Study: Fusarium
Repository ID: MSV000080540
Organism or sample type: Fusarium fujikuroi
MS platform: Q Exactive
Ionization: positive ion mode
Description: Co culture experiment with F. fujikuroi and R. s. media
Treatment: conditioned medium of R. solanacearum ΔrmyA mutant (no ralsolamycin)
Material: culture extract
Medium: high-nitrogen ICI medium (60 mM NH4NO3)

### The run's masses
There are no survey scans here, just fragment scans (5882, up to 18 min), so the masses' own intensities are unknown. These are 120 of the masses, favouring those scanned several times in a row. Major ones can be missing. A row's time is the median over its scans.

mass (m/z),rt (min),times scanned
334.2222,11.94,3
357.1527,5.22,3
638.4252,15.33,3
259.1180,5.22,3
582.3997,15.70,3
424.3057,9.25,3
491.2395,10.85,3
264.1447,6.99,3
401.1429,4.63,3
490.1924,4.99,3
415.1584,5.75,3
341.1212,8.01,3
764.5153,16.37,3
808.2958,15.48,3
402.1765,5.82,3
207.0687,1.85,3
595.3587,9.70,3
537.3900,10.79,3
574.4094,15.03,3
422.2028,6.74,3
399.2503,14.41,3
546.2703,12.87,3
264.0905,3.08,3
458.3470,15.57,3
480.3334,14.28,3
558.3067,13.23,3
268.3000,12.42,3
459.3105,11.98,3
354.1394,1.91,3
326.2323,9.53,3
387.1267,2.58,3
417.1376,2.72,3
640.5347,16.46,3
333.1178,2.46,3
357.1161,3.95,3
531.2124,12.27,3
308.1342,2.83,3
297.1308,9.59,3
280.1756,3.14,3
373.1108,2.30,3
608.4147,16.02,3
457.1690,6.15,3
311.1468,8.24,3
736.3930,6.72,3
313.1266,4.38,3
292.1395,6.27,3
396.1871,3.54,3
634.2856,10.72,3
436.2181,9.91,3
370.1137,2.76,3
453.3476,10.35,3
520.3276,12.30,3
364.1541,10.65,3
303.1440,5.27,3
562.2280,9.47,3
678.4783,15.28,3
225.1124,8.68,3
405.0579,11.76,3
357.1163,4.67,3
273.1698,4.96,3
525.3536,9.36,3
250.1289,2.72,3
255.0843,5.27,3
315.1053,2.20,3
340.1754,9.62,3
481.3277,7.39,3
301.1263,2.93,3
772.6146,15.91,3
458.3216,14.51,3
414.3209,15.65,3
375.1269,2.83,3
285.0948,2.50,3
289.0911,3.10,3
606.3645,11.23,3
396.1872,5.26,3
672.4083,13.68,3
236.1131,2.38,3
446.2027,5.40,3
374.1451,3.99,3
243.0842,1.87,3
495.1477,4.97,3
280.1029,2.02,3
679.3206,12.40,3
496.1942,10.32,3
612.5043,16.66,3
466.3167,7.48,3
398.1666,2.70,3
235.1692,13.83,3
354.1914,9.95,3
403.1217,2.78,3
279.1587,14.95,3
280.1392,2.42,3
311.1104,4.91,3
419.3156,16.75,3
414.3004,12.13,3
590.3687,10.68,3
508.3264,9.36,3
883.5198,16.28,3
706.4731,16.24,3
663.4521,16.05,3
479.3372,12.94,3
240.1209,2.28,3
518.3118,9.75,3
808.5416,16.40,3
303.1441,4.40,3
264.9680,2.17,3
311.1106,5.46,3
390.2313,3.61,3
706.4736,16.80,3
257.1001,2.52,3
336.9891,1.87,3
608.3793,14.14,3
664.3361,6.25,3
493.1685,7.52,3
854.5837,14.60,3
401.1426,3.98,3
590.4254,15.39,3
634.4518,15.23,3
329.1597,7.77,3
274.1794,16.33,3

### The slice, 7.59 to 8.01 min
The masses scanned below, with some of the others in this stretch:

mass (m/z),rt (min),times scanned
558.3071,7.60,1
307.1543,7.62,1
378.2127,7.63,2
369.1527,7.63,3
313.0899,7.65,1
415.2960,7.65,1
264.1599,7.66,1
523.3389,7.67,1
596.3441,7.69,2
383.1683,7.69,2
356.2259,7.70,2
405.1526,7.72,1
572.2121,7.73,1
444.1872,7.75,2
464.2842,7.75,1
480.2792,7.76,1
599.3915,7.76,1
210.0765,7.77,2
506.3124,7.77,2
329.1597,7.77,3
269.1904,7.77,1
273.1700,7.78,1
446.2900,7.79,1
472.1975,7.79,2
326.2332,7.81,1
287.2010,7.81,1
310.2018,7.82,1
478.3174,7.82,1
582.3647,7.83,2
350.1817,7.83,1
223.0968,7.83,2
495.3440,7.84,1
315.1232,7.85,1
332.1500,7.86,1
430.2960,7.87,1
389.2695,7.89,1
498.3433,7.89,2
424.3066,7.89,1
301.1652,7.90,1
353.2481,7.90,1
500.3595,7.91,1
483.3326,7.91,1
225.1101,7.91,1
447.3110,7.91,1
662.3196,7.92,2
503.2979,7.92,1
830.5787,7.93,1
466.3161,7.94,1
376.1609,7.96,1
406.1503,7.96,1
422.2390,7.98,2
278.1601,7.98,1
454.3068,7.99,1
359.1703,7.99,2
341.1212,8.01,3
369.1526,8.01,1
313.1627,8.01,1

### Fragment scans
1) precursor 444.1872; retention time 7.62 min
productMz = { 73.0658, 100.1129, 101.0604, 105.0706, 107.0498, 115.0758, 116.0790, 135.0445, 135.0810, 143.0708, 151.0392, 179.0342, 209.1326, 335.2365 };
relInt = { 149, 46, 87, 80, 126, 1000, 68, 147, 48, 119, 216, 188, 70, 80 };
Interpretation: Fragments with one fitting formula: 105.0706 C8H9+, 73.0658 C4H9O+. Formula candidates: C20H30NO10+, score 0.48. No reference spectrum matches.

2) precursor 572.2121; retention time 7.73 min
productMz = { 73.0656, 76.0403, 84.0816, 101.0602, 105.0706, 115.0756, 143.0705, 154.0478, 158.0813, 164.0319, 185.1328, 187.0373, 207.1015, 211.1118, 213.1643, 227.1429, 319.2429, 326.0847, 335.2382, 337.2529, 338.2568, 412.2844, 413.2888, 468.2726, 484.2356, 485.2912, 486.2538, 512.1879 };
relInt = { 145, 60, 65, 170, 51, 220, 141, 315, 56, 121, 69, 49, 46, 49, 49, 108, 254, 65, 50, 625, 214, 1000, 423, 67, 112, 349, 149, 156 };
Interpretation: Fragments with one fitting formula: 105.0706 C8H9+, 84.0816 C5H10N+, 76.0403 C2H6NO2+, 73.0656 C4H9O+. Formula: undetermined. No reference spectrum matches.

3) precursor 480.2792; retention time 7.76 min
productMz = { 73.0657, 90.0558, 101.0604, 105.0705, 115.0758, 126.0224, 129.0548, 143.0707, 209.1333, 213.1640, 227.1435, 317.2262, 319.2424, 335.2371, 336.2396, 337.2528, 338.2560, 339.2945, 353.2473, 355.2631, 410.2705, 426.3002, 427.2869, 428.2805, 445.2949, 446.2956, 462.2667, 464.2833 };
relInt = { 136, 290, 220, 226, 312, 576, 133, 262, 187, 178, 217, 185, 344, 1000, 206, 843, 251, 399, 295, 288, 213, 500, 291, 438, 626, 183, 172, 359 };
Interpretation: Fragments with one fitting formula: 105.0705 C8H9+, 90.0558 C3H8NO2+, 73.0657 C4H9O+. Formula: undetermined. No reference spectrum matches.

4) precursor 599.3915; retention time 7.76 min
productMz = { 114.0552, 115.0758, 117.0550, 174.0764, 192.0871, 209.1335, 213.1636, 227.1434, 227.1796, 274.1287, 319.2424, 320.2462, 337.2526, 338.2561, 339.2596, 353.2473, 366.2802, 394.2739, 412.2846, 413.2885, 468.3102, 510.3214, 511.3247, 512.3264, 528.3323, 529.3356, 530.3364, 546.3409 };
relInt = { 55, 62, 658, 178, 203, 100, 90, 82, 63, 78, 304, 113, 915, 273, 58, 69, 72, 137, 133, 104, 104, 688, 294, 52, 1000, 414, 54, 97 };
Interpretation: Fragments with one fitting formula: 117.0550 C5H9O3+, 114.0552 C5H8NO2+. Formula: undetermined. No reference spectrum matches.

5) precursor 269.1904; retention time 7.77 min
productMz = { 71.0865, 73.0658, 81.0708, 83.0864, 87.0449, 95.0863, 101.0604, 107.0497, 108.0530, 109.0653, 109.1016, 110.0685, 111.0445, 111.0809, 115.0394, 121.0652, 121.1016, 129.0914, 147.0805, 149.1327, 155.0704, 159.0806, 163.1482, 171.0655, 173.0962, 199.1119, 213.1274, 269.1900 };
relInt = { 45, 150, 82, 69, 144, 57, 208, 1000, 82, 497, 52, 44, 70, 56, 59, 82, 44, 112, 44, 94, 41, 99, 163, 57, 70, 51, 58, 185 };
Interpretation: Ion formula C19H25O+; adduct and structure open. (p = 0.99).
Annotated peaks: 269.1900: precursor; 213.1274: C15H17O+ loss of C4H8; 199.1119: C14H15O+ loss of C5H10; 173.0962: C12H13O+ loss of C7H12; 163.1482: C12H19+ loss of C7H6O; 159.0806: C11H11O+ loss of C8H14; 149.1327: C11H17+ loss of C8H8O; 147.0805: C10H11O+ loss of C9H14; 121.1016: C9H13+ loss of C10H12O; 121.0652: C8H9O+ loss of C11H16; 111.0809: C7H11O+ loss of C12H14; 109.1016: C8H13+ loss of C11H12O; 109.0653: C7H9O+ loss of C12H16; 107.0497: C7H7O+ loss of C12H18; 95.0863: C7H11+ loss of C12H14O; 83.0864: C6H11+ loss of C13H14O; 81.0708: C6H9+ loss of C13H16O; 73.0658: C4H9O+ loss of C15H16; 71.0865: C5H11+ loss of C14H14O

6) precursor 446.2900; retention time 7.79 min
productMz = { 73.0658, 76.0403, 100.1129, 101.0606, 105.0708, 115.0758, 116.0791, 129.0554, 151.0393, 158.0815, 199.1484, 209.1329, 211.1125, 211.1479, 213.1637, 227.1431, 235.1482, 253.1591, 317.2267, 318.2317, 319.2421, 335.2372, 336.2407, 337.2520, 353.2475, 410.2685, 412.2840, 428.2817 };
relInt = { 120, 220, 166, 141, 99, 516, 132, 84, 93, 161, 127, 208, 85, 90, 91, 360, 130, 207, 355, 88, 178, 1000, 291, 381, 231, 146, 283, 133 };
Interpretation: Ion formula C26H40NO5+; adduct and structure open. (p = 0.97).
Annotated peaks: 428.2817: C26H38NO4+ loss of H2O; 410.2685: C26H36NO3+ loss of 2 H2O; 353.2475: C24H33O2+ loss of C2H7NO3; 337.2520: C24H33O+ loss of C2H7NO4; 335.2372: C24H31O+; 319.2421: C24H31+; 317.2267: C24H29+; 253.1591: C18H21O+ loss of C8H19NO4; 235.1482: C18H19+; 227.1431: C16H19O+; 213.1637: C16H21+; 211.1479: C16H19+; 211.1125: C15H15O+; 209.1329: C16H17+; 199.1484: C15H19+; 158.0815: C7H12NO3+; 151.0393: C8H7O3+; 129.0554: C6H9O3+; 115.0758: C6H11O2+; 105.0708: C8H9+; 101.0606: C5H9O2+; 100.1129: C6H14N+; 76.0403: C2H6NO2+; 73.0658: C4H9O+

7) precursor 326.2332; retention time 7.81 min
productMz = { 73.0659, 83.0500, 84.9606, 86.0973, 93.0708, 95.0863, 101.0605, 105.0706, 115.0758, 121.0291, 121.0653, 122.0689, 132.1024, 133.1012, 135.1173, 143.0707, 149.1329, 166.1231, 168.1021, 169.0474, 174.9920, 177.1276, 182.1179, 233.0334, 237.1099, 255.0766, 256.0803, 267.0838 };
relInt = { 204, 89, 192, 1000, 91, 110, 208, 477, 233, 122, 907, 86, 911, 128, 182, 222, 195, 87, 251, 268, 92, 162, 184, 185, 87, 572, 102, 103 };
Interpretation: C18H32NO4+; most likely C18H31NO4 as [M+H]+. No structure assigned. (p = 0.94).
Annotated peaks: 182.1179: C10H16NO2+ loss of C8H16O2; 177.1276: C12H17O+ loss of C6H15NO3; 168.1021: C9H14NO2+ loss of C9H18O2; 166.1231: C10H16NO+ loss of C8H16O3; 149.1329: C11H17+ loss of C7H15NO4; 135.1173: C10H15+ loss of C8H17NO4; 133.1012: C10H13+ loss of C8H19NO4; 132.1024: C6H14NO2+ loss of C12H18O2; 121.0653: C8H9O+; 121.0291: C7H5O2+; 115.0758: C6H11O2+; 105.0706: C8H9+; 101.0605: C5H9O2+; 95.0863: C7H11+; 93.0708: C7H9+; 86.0973: C5H12N+; 83.0500: C5H7O+; 73.0659: C4H9O+

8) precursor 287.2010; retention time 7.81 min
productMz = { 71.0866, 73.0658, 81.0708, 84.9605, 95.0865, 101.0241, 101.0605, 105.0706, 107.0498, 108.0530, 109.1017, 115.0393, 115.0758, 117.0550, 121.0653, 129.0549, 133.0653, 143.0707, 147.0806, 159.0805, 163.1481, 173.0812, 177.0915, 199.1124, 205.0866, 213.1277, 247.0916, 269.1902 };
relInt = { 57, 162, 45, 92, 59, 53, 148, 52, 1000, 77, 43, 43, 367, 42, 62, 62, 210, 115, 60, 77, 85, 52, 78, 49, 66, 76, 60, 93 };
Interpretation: Ion formula C19H27O2+; adduct and structure open. (p = 1.00).
Annotated peaks: 269.1902: C19H25O+ loss of H2O; 213.1277: C15H17O+ loss of C4H10O; 199.1124: C14H15O+ loss of C5H12O; 177.0915: C11H13O2+ loss of C8H14; 163.1481: C12H19+ loss of C7H8O2; 159.0805: C11H11O+ loss of C8H16O; 147.0806: C10H11O+ loss of C9H16O; 133.0653: C9H9O+ loss of C10H18O; 121.0653: C8H9O+ loss of C11H18O; 115.0758: C6H11O2+ loss of C13H16; 109.1017: C8H13+ loss of C11H14O2; 107.0498: C7H7O+ loss of C12H20O; 105.0706: C8H9+ loss of C11H18O2; 101.0605: C5H9O2+ loss of C14H18; 95.0865: C7H11+ loss of C12H16O2; 81.0708: C6H9+; 73.0658: C4H9O+; 71.0866: C5H11+

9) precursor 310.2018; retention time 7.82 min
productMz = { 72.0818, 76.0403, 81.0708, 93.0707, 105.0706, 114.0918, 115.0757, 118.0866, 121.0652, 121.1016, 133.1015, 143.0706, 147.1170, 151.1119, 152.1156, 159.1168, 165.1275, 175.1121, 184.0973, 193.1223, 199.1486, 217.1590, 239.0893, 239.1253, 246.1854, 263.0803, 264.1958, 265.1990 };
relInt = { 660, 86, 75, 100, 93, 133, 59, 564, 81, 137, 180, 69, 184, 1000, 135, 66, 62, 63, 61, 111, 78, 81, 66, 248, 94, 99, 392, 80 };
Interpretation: C17H28NO4+; most likely C17H27NO4 as [M+H]+. No structure assigned. (p = 0.96). Likely class: Carboxylic acids and derivatives.
Candidates for C17H27NO4 [M+H]+, with the chance of each: CCC=CCC1C(=O)CCC1CC(=O)NC(C(=O)O)C(C)C (in silico) (0.14); not listed (0.86)
Annotated peaks: 264.1958: C16H26NO2+ loss of CH2O2; 246.1854: C16H24NO+ loss of CH2O2 + H2O; 217.1590: C15H21O+ loss of C2H7NO3; 199.1486: C15H19+; 193.1223: C12H17O2+ loss of C5H11NO2; 184.0973: C9H14NO3+ loss of C8H14O; 175.1121: C12H15O+ loss of C5H13NO3; 165.1275: C11H17O+ loss of C6H11NO3; 159.1168: C12H15+ loss of C5H13NO4; 151.1119: C10H15O+ loss of C7H13NO3; 147.1170: C11H15+ loss of C6H13NO4; 133.1015: C10H13+ loss of C7H15NO4; 121.1016: C9H13+ loss of C8H15NO4; 121.0652: C8H9O+ loss of C9H19NO3; 118.0866: C5H12NO2+ loss of C12H16O2; 115.0757: C6H11O2+ loss of C11H17NO2; 114.0918: C6H12NO+ loss of C11H16O3; 105.0706: C8H9+; 93.0707: C7H9+; 81.0708: C6H9+; 76.0403: C2H6NO2+; 72.0818: C4H10N+

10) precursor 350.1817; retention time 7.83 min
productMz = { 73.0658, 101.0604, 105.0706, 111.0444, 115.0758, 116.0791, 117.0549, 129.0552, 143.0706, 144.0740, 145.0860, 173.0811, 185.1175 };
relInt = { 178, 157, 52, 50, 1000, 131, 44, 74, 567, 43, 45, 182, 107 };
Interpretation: C15H28NO8+; most likely C15H24O8 as [M+NH4]+. No structure assigned. (p = 0.87).
Annotated peaks: 185.1175: C10H17O3+ loss of C5H11NO5; 173.0811: C8H13O4+ loss of C7H15NO4; 145.0860: C7H13O3+; 129.0552: C6H9O3+; 117.0549: C5H9O3+; 115.0758: C6H11O2+; 111.0444: C6H7O2+; 105.0706: C8H9+; 101.0604: C5H9O2+; 73.0658: C4H9O+

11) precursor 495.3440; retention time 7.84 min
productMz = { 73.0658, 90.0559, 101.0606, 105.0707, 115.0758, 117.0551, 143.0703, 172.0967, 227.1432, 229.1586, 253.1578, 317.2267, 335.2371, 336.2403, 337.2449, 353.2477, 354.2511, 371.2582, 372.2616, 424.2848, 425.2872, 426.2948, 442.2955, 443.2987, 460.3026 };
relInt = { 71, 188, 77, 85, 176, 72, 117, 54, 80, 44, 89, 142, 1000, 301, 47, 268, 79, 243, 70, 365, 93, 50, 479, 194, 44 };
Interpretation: C27H47N2O6+; most likely C27H43NO6 as [M+NH4]+. No structure assigned. (p = 0.98).
Annotated peaks: 442.2955: C27H40NO4+ loss of 2 H2O + NH3; 424.2848: C27H38NO3+; 371.2582: C24H35O3+; 353.2477: C24H33O2+; 335.2371: C24H31O+; 317.2267: C24H29+; 229.1586: C16H21O+; 227.1432: C16H19O+; 172.0967: C8H14NO3+; 117.0551: C5H9O3+; 115.0758: C6H11O2+; 105.0707: C8H9+; 101.0606: C5H9O2+; 90.0559: C3H8NO2+; 73.0658: C4H9O+

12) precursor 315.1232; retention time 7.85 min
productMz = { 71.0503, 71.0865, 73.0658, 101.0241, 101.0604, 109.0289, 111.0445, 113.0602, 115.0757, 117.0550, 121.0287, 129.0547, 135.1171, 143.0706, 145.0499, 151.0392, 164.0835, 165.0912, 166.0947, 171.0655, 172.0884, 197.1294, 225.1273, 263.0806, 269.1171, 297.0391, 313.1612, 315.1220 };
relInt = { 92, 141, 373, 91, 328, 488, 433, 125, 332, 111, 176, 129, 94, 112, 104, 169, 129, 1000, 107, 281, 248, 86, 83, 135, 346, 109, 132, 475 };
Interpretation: Ion formula probably C18H19O5+. (p = 0.72).
Annotated peaks: 315.1220: precursor; 269.1171: C17H17O3+ loss of CH2O2; 225.1273: C16H17O+ loss of C2H2O4; 172.0884: C12H12O+•; 171.0655: C8H11O4+ loss of C10H8O; 165.0912: C10H13O2+ loss of C8H6O3; 164.0835: C10H12O2+•; 151.0392: C8H7O3+ loss of C10H12O2; 145.0499: C6H9O4+ loss of C12H10O; 135.1171: C10H15+ loss of C8H4O5; 129.0547: C6H9O3+ loss of C12H10O2; 121.0287: C7H5O2+ loss of C11H14O3; 117.0550: C5H9O3+ loss of C13H10O2; 115.0757: C6H11O2+; 113.0602: C6H9O2+; 111.0445: C6H7O2+; 109.0289: C6H5O2+; 101.0604: C5H9O2+; 101.0241: C4H5O3+; 73.0658: C4H9O+; 71.0865: C5H11+; 71.0503: C4H7O+

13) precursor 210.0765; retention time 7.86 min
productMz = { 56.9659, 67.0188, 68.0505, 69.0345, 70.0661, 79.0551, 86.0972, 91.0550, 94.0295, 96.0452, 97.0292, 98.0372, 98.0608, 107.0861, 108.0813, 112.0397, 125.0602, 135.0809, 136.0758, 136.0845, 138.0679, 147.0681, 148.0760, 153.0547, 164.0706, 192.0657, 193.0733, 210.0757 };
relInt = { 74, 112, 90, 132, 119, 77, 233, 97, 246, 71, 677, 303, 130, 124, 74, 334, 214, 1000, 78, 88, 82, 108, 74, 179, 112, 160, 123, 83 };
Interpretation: Ion formula probably C10H12NO4+. (p = 0.90).
Annotated peaks: 210.0757: precursor; 193.0733: C10H11NO3+•; 192.0657: C10H10NO3+ loss of H2O; 164.0706: C9H10NO2+ loss of CH2O2; 153.0547: C8H9O3+ loss of C2H3NO; 148.0760: C9H10NO+ loss of CH2O3; 147.0681: C9H9NO+•; 136.0758: C8H10NO+ loss of C2H2O3; 135.0809: C9H11O+ loss of CHNO3; 125.0602: C7H9O2+ loss of C3H3NO2; 112.0397: C5H6NO2+ loss of C5H6O2; 108.0813: C7H10N+ loss of C3H2O4; 107.0861: C8H11+ loss of C2HNO4; 98.0608: C5H8NO+ loss of C5H4O3; 97.0292: C5H5O2+ loss of C5H7NO2; 96.0452: C5H6NO+ loss of C5H6O3; 94.0295: C5H4NO+ loss of C5H8O3; 91.0550: C7H7+ loss of C3H5NO4; 79.0551: C6H7+ loss of C4H5NO4; 70.0661: C4H8N+ loss of C6H4O4; 69.0345: C4H5O+ loss of C6H7NO3; 68.0505: C4H6N+ loss of C6H6O4; 67.0188: C4H3O+ loss of C6H9NO3

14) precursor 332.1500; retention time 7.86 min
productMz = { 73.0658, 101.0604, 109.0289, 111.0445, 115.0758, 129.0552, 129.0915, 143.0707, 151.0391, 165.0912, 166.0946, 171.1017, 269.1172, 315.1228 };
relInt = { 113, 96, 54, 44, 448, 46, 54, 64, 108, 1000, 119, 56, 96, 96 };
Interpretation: C18H22NO5+; most likely C18H18O5 as [M+NH4]+. No structure assigned. (p = 0.79).
Annotated peaks: 315.1228: C18H19O5+ loss of NH3; 269.1172: C17H17O3+ loss of CH5NO2; 171.1017: C9H15O3+ loss of C9H7NO2; 165.0912: C10H13O2+ loss of C8H9NO3; 151.0391: C8H7O3+ loss of C10H15NO2; 129.0915: C7H13O2+; 129.0552: C6H9O3+; 115.0758: C6H11O2+; 111.0445: C6H7O2+; 109.0289: C6H5O2+; 101.0604: C5H9O2+; 73.0658: C4H9O+

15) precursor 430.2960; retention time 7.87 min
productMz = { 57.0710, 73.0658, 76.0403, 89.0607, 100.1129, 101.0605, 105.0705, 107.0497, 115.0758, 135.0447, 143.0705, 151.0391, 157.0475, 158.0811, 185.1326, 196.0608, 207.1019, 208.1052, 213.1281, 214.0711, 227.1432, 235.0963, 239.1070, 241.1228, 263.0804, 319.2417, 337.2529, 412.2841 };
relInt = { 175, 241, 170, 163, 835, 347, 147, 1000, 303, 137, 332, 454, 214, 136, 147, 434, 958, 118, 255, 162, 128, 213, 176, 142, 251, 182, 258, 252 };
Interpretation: Ion formula probably C26H40NO4+. (p = 0.89).
Annotated peaks: 412.2841: C26H38NO3+ loss of H2O; 337.2529: C24H33O+ loss of C2H7NO3; 319.2417: C24H31+; 241.1228: C16H17O2+ loss of C10H23NO2; 235.0963: C13H15O4+ loss of C13H25N; 227.1432: C16H19O+; 213.1281: C15H17O+; 207.1019: C12H15O3+; 196.0608: C9H10NO4+; 185.1326: C14H17+; 158.0811: C7H12NO3+; 151.0391: C8H7O3+; 135.0447: C8H7O2+; 115.0758: C6H11O2+; 107.0497: C7H7O+; 105.0705: C8H9+; 101.0605: C5H9O2+; 100.1129: C6H14N+; 76.0403: C2H6NO2+; 73.0658: C4H9O+; 57.0710: C4H9+

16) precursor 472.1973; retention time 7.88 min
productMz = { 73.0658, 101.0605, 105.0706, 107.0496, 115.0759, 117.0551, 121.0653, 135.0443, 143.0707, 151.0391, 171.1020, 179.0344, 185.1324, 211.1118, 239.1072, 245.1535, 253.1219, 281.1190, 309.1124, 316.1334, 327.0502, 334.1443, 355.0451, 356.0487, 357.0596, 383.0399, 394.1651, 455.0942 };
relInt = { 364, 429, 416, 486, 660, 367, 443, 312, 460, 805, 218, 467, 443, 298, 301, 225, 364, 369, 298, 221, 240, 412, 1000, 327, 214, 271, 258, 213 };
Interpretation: Ion formula probably C25H30NO8+. This scan alone may not settle the call. (p = 0.78).
Annotated peaks: 394.1651: C23H24NO5+ loss of C2H6O3; 357.0596: C18H13O8+ loss of C7H17N; 334.1443: C21H20NO3+ loss of C4H10O5; 327.0502: C17H11O7+ loss of C8H19NO; 316.1334: C18H20O5+•; 309.1124: C19H17O4+ loss of C6H13NO4; 281.1190: C18H17O3+ loss of C7H13NO5; 253.1219: C17H17O2+; 245.1535: C16H21O2+; 239.1072: C16H15O2+; 211.1118: C15H15O+; 185.1324: C14H17+; 179.0344: C9H7O4+; 171.1020: C9H15O3+; 151.0391: C8H7O3+; 135.0443: C8H7O2+; 121.0653: C8H9O+; 117.0551: C5H9O3+; 115.0759: C6H11O2+; 107.0496: C7H7O+; 105.0706: C8H9+; 101.0605: C5H9O2+; 73.0658: C4H9O+

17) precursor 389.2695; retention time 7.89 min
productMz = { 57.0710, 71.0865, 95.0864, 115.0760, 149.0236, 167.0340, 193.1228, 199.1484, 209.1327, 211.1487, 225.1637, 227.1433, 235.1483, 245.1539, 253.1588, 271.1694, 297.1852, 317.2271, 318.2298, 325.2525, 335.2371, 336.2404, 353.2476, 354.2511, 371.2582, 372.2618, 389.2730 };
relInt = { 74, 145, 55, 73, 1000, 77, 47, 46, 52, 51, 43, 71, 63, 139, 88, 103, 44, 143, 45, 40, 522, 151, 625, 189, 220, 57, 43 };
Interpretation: Ion formula C24H37O4+; adduct and structure open. (p = 1.00).
Annotated peaks: 389.2730: precursor; 371.2582: C24H35O3+ loss of H2O; 353.2476: C24H33O2+ loss of 2 H2O; 335.2371: C24H31O+ loss of 3 H2O; 325.2525: C23H33O+ loss of CH2O2 + H2O; 317.2271: C24H29+; 271.1694: C18H23O2+ loss of C6H14O2; 245.1539: C16H21O2+ loss of C8H16O2; 227.1433: C16H19O+ loss of C8H18O3; 225.1637: C17H21+ loss of C7H16O4; 211.1487: C16H19+ loss of C8H18O4; 209.1327: C16H17+; 199.1484: C15H19+ loss of C9H18O4; 193.1228: C12H17O2+ loss of C12H20O2; 167.0340: C8H7O4+; 149.0236: C8H5O3+; 115.0760: C6H11O2+; 95.0864: C7H11+; 71.0865: C5H11+; 57.0710: C4H9+

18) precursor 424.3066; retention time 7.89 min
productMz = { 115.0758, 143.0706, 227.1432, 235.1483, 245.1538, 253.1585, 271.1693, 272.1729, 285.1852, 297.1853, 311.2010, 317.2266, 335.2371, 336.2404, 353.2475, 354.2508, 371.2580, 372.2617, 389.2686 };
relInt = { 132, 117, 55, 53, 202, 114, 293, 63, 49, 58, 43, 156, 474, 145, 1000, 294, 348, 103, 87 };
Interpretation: [M+NH4]+ of C24H38O5; best candidate, uncertain: 7-Ketodeoxycholic acid, CC(CCC(=O)O)C1CCC2C3C(=O)CC4CC(O)CCC4(C)C3CC(O)C12C. (p = 0.65).
Candidates for C24H38O5 [M+NH4]+, with the chance of each: 7-Ketodeoxycholic acid, CC(CCC(=O)O)C1CCC2C3C(=O)CC4CC(O)CCC4(C)C3CC(O)C12C (0.65); not listed (0.35)
Annotated peaks: 389.2686: C24H37O4+ loss of H2O + NH3; 371.2580: C24H35O3+ loss of 2 H2O + NH3; 353.2475: C24H33O2+; 335.2371: C24H31O+; 311.2010: C21H27O2+; 227.1432: C16H19O+; 115.0758: C6H11O2+

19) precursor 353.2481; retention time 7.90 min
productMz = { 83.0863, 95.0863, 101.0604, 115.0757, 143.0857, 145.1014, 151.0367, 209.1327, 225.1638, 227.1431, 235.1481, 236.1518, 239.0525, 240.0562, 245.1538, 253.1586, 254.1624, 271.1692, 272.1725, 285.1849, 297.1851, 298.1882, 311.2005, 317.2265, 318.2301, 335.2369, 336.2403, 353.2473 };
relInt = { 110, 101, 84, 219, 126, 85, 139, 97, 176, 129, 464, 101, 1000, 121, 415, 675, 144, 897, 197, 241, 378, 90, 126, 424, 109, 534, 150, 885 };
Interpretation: Ion formula C24H33O2+; adduct and structure open. This scan alone may not settle the call. (p = 0.95).
Annotated peaks: 353.2473: precursor; 335.2369: C24H31O+ loss of H2O; 317.2265: C24H29+ loss of 2 H2O; 311.2005: C21H27O2+ loss of C3H6; 297.1851: C20H25O2+ loss of C4H8; 285.1849: C19H25O2+ loss of C5H8; 271.1692: C18H23O2+ loss of C6H10; 253.1586: C18H21O+ loss of C6H12O; 245.1538: C16H21O2+ loss of C8H12; 235.1481: C18H19+ loss of C6H14O2; 227.1431: C16H19O+ loss of C8H14O; 225.1638: C17H21+ loss of C7H12O2; 209.1327: C16H17+ loss of C8H16O2; 145.1014: C11H13+; 143.0857: C11H11+; 115.0757: C6H11O2+; 101.0604: C5H9O2+; 95.0863: C7H11+; 83.0863: C6H11+

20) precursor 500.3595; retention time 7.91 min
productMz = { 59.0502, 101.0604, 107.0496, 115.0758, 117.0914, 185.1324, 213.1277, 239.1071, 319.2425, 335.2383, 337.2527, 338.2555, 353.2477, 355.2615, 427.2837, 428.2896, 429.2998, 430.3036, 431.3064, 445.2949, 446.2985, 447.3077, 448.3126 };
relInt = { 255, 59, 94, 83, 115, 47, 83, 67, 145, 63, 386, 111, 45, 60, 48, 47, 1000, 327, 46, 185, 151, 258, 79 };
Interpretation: C27H50NO7+; most likely C27H46O7 as [M+NH4]+. No structure assigned. (p = 0.94). Likely class: Steroids and steroid derivatives.
Candidates for C27H46O7 [M+NH4]+, with the chance of each: CC(CCC(=O)OCC(O)CO)C1CCC2C3C(O)CC4CC(O)CCC4(C)C3CC(O)C12C (in silico) (0.09); CC(CCC(=O)OC(CO)CO)C1CCC2C3C(O)CC4CC(O)CCC4(C)C3CC(O)C12C (in silico) (0.03); not listed (0.88)
Annotated peaks: 429.2998: C27H41O4+; 353.2477: C24H33O2+; 337.2527: C24H33O+; 239.1071: C16H15O2+; 213.1277: C15H17O+; 185.1324: C14H17+; 117.0914: C6H13O2+; 115.0758: C6H11O2+; 107.0496: C7H7O+; 101.0604: C5H9O2+; 59.0502: C3H7O+

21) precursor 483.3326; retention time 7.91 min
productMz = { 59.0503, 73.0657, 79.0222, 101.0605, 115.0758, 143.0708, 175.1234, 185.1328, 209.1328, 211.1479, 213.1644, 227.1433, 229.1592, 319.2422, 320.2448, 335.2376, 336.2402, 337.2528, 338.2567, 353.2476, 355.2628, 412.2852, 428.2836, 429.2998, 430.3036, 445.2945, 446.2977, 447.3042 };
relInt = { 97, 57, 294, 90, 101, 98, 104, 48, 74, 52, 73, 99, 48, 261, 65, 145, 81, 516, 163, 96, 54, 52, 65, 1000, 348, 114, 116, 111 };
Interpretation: Comes out with scan 20, and together they fit one molecule, C27H46O7, as [M+NH4]+ there and [M+H]+ here. The ion is then C27H47O7+.
Annotated peaks: 429.2998: C27H41O4+ loss of 3 H2O; 355.2628: C24H35O2+; 353.2476: C24H33O2+; 337.2528: C24H33O+; 335.2376: C24H31O+; 319.2422: C24H31+; 229.1592: C16H21O+; 227.1433: C16H19O+; 213.1644: C16H21+; 211.1479: C16H19+; 209.1328: C16H17+; 185.1328: C14H17+; 115.0758: C6H11O2+; 101.0605: C5H9O2+; 73.0657: C4H9O+; 59.0503: C3H7O+

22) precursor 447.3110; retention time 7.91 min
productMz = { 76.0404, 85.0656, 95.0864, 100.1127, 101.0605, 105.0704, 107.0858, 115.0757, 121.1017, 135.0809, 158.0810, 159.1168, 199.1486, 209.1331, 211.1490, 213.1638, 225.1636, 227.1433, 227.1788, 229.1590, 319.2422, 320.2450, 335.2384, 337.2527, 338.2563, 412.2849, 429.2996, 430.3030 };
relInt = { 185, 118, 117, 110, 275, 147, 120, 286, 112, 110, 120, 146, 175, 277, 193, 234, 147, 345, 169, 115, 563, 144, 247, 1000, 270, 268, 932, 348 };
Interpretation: Comes out with scan 20, and together they fit one molecule, C27H46O7, as [M+NH4]+ there and [M+H-2H2O]+ here. So this ion is probably C27H43O5+.
Annotated peaks: 429.2996: C27H41O4+ loss of H2O; 337.2527: C24H33O+; 335.2384: C24H31O+; 319.2422: C24H31+; 229.1590: C16H21O+; 227.1788: C17H23+; 227.1433: C16H19O+; 225.1636: C17H21+; 213.1638: C16H21+; 211.1490: C16H19+; 209.1331: C16H17+; 199.1486: C15H19+; 159.1168: C12H15+; 135.0809: C9H11O+; 121.1017: C9H13+; 115.0757: C6H11O2+; 107.0858: C8H11+; 105.0704: C8H9+; 101.0605: C5H9O2+; 95.0864: C7H11+; 85.0656: C5H9O+

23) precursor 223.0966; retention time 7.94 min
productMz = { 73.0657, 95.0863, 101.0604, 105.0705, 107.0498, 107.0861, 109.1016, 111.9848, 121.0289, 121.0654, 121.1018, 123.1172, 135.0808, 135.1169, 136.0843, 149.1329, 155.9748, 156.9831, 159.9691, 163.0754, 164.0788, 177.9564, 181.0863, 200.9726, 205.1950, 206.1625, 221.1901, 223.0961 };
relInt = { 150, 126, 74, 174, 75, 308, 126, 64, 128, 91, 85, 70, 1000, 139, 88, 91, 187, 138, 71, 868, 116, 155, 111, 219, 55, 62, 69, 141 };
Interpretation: C12H15O4+; most likely C12H14O4 as [M+H]+. No structure assigned. (p = 0.86).
Annotated peaks: 223.0961: precursor; 181.0863: C10H13O3+ loss of C2H2O; 163.0754: C10H11O2+ loss of C2H4O2; 135.1169: C10H15+ loss of C2O4; 135.0808: C9H11O+ loss of C3H4O3; 123.1172: C9H15+ loss of C3O4; 121.1018: C9H13+ loss of C3H2O4; 121.0654: C8H9O+ loss of C4H6O3; 121.0289: C7H5O2+ loss of C5H10O2; 109.1016: C8H13+ loss of C4H2O4; 107.0861: C8H11+ loss of C4H4O4; 107.0498: C7H7O+ loss of C5H8O3; 105.0705: C8H9+ loss of C4H6O4; 101.0604: C5H9O2+ loss of C7H6O2; 95.0863: C7H11+ loss of C5H4O4; 73.0657: C4H9O+ loss of C8H6O3

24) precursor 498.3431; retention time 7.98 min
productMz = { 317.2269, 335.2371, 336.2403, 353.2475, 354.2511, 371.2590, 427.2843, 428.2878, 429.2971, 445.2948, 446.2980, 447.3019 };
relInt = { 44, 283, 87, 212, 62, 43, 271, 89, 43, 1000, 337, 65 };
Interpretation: C27H48NO7+; most likely C27H44O7 as [M+NH4]+. No structure assigned. (p = 0.93).
Candidates for C27H44O7 [M+NH4]+, with the chance of each: CC(CCC(=O)OCC(O)CO)C1CCC2C3C(=O)CC4CC(O)CCC4(C)C3CC(O)C12C (in silico) (0.20); not listed (0.80)
Annotated peaks: 445.2948: C27H41O5+ loss of 2 H2O + NH3; 427.2843: C27H39O4+; 371.2590: C24H35O3+; 353.2475: C24H33O2+; 335.2371: C24H31O+

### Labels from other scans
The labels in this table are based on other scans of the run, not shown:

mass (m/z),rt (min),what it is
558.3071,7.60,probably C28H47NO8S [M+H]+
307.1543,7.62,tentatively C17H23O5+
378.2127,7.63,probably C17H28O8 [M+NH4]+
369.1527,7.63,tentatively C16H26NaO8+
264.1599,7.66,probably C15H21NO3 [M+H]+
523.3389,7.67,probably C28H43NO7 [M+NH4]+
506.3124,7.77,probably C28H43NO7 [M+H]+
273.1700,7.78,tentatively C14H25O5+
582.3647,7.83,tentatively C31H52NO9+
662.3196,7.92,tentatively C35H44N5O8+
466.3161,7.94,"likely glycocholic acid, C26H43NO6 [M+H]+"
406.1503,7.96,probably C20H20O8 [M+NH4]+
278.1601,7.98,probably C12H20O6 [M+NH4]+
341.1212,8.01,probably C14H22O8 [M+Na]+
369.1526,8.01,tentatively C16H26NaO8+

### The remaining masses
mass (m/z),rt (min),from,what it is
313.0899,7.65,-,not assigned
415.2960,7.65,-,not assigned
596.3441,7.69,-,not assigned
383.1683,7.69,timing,probably [M+Na]+ of the molecule that gives 378.2127 (C17H28O8)
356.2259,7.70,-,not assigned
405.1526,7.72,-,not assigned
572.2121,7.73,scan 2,not assigned
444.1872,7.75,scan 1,not assigned
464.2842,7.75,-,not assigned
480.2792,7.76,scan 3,not assigned
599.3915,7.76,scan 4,not assigned
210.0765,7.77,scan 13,tentatively C10H12NO4+
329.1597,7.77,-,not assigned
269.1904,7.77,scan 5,C19H25O+
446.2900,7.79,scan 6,C26H40NO5+
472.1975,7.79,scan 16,tentatively C25H30NO8+
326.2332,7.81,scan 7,probably C18H31NO4 [M+H]+
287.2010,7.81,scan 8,C19H27O2+
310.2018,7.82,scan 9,probably C17H27NO4 [M+H]+
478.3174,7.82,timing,probably [M+H]+ of the molecule that gives 495.3440 (C27H43NO6)
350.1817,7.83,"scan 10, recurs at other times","probably C15H24O8 [M+NH4]+ (perhaps background, or a peak's tail)"
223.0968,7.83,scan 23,probably C12H14O4 [M+H]+
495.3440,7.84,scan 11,probably C27H43NO6 [M+NH4]+
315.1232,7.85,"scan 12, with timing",probably [M+H]+ of the molecule that gives 332.1500 (C18H18O5)
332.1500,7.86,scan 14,probably C18H18O5 [M+NH4]+
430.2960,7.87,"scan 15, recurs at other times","tentatively C26H40NO4+ (perhaps background, or a peak's tail)"
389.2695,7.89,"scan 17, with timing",probably [M+H-H2O]+ of the molecule that gives 424.3066 (tentatively 7-Ketodeoxycholic acid)
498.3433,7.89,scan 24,probably C27H44O7 [M+NH4]+
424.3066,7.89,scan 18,"tentatively 7-Ketodeoxycholic acid, C24H38O5 [M+NH4]+"
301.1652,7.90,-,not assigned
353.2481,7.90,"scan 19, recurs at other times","probably C24H33O2+ (perhaps background, or a peak's tail)"
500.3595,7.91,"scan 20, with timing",probably [M+NH4]+ of the molecule that gives 483.3326 (C27H46O7)
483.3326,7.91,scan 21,probably C27H46O7 [M+H]+
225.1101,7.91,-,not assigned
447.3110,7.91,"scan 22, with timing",probably [M+H-2H2O]+ of the molecule that gives 483.3326 (C27H46O7)
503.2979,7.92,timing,probably [M+Na]+ of the molecule that gives 498.3433 (C27H44O7)
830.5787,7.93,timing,probably [2M+NH4]+ of the molecule that gives 424.3066 (tentatively 7-Ketodeoxycholic acid)
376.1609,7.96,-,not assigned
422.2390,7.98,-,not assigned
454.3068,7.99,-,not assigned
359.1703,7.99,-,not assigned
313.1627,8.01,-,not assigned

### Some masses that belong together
- At 7.63 min, 2 masses probably come from one molecule, C17H28O8: 378.2127 [M+NH4]+ and 383.1683 [M+Na]+.
- At 7.84 min, 2 masses probably come from one molecule, C27H43NO6: 495.3440 [M+NH4]+ and 478.3174 [M+H]+.
- At 7.86 min, 2 masses probably come from one molecule, C18H18O5: 332.1500 [M+NH4]+ and 315.1232 [M+H]+.
- At 7.89 min, 2 masses probably come from one molecule, C27H44O7: 498.3433 [M+NH4]+ and 503.2979 [M+Na]+.
- At 7.89 min, 3 masses probably come from one molecule, tentatively 7-Ketodeoxycholic acid (C24H38O5): 424.3066 [M+NH4]+, 389.2695 [M+H-H2O]+ and 830.5787 [2M+NH4]+.
- At 7.91 min, 3 masses probably come from one molecule, C27H46O7: 483.3326 [M+H]+, 500.3595 [M+NH4]+ and 447.3110 [M+H-2H2O]+.